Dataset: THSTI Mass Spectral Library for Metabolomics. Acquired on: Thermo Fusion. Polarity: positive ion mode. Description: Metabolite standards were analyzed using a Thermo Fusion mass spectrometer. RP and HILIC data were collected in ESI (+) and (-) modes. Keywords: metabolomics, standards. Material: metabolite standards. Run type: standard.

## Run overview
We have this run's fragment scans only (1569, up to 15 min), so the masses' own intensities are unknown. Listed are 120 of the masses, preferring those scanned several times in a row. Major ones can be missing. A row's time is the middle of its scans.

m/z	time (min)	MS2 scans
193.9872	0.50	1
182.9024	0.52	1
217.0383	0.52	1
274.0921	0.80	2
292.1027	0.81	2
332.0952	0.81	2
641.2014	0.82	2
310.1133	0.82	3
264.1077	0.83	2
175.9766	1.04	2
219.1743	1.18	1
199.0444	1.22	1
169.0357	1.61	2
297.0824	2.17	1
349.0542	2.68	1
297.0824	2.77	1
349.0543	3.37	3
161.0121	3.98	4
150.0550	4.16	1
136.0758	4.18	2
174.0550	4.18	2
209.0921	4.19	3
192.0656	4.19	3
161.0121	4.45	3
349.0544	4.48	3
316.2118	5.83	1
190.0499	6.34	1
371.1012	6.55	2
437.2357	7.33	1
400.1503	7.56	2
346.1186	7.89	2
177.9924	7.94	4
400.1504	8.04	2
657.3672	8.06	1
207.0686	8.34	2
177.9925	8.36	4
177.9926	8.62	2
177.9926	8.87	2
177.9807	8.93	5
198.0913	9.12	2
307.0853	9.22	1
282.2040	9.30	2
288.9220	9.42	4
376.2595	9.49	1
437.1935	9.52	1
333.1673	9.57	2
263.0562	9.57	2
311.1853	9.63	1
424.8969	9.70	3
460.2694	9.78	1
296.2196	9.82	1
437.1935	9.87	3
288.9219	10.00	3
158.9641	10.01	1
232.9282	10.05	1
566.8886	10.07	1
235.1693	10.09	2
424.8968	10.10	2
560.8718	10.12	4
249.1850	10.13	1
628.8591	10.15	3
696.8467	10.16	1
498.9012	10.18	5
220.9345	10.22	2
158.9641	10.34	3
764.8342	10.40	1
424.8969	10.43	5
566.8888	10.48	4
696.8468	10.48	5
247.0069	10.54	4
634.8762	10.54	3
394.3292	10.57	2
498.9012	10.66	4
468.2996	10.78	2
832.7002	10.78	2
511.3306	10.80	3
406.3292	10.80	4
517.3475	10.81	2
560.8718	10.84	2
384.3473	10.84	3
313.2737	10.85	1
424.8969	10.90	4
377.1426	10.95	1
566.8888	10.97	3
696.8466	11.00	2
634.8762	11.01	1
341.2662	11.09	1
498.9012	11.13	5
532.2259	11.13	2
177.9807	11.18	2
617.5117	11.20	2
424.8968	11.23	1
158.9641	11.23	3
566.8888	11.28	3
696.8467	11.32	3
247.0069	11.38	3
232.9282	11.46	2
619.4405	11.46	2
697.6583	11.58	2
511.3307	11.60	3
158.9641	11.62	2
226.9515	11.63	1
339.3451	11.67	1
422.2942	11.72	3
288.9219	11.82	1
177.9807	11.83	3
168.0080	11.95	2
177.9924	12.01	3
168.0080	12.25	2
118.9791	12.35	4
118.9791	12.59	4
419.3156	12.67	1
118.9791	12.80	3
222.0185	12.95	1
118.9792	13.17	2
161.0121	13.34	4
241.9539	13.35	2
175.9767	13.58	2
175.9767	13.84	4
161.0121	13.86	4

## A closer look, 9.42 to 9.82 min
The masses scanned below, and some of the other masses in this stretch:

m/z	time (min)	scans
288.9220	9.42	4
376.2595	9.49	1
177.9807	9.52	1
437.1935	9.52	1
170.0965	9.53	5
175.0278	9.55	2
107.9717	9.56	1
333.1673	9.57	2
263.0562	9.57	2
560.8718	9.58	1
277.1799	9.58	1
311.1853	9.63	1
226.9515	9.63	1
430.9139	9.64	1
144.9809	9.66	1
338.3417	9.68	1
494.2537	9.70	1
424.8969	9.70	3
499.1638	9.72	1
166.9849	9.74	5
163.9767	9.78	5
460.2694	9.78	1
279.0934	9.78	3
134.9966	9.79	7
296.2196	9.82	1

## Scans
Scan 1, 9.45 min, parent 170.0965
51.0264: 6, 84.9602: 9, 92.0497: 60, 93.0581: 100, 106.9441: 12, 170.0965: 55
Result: The ion is C12H12N+. (p = 1.00). Likely class: Benzene and substituted derivatives.
Assigned peaks: 92.0497 C6H6N+ (loss of C6H6) | 93.0581 C6H7N+• | 170.0965 precursor

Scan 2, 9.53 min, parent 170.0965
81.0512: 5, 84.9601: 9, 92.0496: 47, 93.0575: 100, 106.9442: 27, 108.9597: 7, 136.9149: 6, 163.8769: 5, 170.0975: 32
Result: The ion is C12H12N+. (p = 1.00).
Assigned peaks: 92.0496 C6H6N+ (loss of C6H6) | 93.0575 C6H7N+• | 170.0975 precursor

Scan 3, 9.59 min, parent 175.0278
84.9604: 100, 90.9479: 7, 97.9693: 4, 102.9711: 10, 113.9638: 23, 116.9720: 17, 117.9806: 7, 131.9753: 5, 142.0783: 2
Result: Reads as inorganic or metal-containing ion. (p = 0.80)

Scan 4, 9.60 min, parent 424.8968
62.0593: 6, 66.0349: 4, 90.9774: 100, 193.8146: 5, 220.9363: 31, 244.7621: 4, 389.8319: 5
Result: Reads as inorganic or metal-containing ion. (p = 0.65)

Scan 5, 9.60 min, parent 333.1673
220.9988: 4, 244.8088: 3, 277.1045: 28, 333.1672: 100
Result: The ion is C17H26NaO5+. (p = 0.94).
Assigned peaks: 277.1045 C13H18NaO5+ (loss of C4H8) | 333.1672 precursor

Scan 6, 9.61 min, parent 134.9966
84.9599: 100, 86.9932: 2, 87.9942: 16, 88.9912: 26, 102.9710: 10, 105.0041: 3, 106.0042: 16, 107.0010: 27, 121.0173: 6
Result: Likely calcium adduct ion: CaC2H7O4+. (p = 0.92)

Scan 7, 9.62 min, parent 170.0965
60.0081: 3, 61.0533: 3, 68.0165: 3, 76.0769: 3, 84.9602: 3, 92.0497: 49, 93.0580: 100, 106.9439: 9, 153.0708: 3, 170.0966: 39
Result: The ion is C12H12N+. (p = 1.00). Likely class: Benzene and substituted derivatives.
Assigned peaks: 92.0497 C6H6N+ (loss of C6H6) | 93.0580 C6H7N+• | 170.0966 precursor

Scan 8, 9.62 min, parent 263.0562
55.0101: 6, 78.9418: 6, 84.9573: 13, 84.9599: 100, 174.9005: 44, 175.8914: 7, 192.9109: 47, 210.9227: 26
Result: Reads as inorganic or metal-containing ion. (p = 0.80)

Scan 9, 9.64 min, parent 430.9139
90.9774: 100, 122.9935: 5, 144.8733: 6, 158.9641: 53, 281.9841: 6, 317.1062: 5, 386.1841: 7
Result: Reads as salt cluster ion. (p = 0.65)

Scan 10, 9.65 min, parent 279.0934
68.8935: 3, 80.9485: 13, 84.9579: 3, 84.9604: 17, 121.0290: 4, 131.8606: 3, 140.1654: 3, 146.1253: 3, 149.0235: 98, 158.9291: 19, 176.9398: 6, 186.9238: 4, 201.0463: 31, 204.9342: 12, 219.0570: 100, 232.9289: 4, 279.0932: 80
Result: The ion is C18H16OP+. Some main peaks are unassigned, so the spectrum may be mixed.

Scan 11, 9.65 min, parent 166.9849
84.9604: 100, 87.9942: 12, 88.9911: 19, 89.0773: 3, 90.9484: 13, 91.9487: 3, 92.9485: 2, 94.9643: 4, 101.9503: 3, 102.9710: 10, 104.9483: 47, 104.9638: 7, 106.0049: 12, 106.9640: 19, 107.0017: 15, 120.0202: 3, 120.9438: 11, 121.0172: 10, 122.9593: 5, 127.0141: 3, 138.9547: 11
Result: Reads as inorganic or metal-containing ion. (p = 0.80)

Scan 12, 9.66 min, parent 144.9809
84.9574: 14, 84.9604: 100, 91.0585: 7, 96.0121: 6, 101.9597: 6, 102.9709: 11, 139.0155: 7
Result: Reads as inorganic or metal-containing ion. (p = 0.65)

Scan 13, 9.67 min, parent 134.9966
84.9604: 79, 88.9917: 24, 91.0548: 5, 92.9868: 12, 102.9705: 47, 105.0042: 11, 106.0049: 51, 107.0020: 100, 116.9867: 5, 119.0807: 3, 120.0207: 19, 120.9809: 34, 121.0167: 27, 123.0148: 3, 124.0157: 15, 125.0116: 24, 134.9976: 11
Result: Likely calcium adduct ion: CaC2H7O4+. (p = 0.91)

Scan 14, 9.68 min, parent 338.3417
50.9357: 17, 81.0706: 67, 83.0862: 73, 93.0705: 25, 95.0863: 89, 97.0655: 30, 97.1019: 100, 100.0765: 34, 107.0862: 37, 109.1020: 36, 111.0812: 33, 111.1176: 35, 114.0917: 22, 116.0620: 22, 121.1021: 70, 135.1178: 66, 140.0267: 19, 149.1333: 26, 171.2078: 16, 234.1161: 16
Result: C22H44NO+; most likely C22H43NO as [M+H]+. No structure assigned. (p = 0.91).
Assigned peaks: 81.0706 C6H9+ | 83.0862 C6H11+ | 93.0705 C7H9+ | 95.0863 C7H11+ | 97.0655 C6H9O+ | 97.1019 C7H13+ | 100.0765 C5H10NO+ | 107.0862 C8H11+ | 109.1020 C8H13+ | 111.0812 C7H11O+ | 111.1176 C8H15+ | 114.0917 C6H12NO+ | 121.1021 C9H13+ | 135.1178 C10H15+ | 149.1333 C11H17+

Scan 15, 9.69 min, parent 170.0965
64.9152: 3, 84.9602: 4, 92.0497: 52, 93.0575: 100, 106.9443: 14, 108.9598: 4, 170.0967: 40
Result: The ion is C12H12N+. (p = 1.00). Likely class: Benzene and substituted derivatives.
Assigned peaks: 92.0497 C6H6N+ (loss of C6H6) | 93.0575 C6H7N+• | 170.0967 precursor

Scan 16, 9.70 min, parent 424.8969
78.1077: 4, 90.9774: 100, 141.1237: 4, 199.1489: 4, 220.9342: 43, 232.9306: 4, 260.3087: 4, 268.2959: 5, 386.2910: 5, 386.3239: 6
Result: Reads as inorganic or metal-containing ion. A better scan would help confirm this. (p = 0.78)

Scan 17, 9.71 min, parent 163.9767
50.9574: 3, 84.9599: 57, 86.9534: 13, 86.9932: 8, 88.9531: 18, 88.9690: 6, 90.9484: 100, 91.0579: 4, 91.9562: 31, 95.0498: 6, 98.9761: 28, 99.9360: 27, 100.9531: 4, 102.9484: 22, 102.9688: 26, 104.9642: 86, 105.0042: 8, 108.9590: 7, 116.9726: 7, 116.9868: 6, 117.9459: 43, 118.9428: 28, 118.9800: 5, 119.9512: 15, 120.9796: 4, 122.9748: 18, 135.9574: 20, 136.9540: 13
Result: Reads as inorganic or metal-containing ion. (p = 0.80)

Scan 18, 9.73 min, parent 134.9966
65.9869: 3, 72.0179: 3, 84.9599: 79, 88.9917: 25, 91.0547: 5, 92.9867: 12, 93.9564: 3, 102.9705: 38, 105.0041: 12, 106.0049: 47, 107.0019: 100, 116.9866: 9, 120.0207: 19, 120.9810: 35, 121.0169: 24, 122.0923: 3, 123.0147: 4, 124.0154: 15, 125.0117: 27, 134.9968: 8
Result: Likely calcium adduct ion: CaC2H7O4+. (p = 0.91)

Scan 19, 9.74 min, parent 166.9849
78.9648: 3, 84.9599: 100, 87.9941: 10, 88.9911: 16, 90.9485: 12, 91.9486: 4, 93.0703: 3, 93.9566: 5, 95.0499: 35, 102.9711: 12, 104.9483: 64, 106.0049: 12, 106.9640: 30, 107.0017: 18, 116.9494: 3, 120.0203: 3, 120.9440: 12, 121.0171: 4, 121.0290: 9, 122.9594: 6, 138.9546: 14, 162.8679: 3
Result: Reads as inorganic or metal-containing ion. (p = 0.80)

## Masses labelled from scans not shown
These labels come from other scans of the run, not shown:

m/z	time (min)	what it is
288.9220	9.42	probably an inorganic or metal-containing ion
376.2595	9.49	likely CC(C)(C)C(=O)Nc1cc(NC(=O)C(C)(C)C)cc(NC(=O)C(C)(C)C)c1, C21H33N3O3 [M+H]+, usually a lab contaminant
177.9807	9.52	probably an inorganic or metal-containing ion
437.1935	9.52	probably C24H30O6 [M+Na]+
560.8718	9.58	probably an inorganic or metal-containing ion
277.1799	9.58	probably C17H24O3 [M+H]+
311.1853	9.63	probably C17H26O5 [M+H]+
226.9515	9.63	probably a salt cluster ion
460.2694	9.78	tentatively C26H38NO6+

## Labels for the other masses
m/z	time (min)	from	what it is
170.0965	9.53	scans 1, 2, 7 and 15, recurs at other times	C12H12N+ (perhaps background, or a peak's tail)
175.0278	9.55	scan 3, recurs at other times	probably an inorganic or metal-containing ion (perhaps background, or a peak's tail)
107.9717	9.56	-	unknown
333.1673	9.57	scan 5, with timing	probably [M+Na]+ of the molecule that gives 311.1853 (C17H26O5)
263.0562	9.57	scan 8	probably an inorganic or metal-containing ion
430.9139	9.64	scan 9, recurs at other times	probably a salt cluster ion (perhaps background, or a peak's tail)
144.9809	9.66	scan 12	probably an inorganic or metal-containing ion
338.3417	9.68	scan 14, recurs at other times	probably C22H43NO [M+H]+ (perhaps background, or a peak's tail)
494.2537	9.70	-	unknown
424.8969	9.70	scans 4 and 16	probably an inorganic or metal-containing ion
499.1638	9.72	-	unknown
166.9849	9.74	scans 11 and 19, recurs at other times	probably an inorganic or metal-containing ion (perhaps background, or a peak's tail)
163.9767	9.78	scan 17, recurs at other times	probably an inorganic or metal-containing ion (perhaps background, or a peak's tail)
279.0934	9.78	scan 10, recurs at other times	probably C18H16OP+ (the spectrum may be mixed) (perhaps background, or a peak's tail)
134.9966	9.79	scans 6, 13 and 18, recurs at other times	probably a calcium adduct ion (perhaps background, or a peak's tail)
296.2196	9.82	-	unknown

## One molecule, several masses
- At 9.63 min, 2 masses probably come from one molecule, C17H26O5: 311.1853 [M+H]+ and 333.1673 [M+Na]+.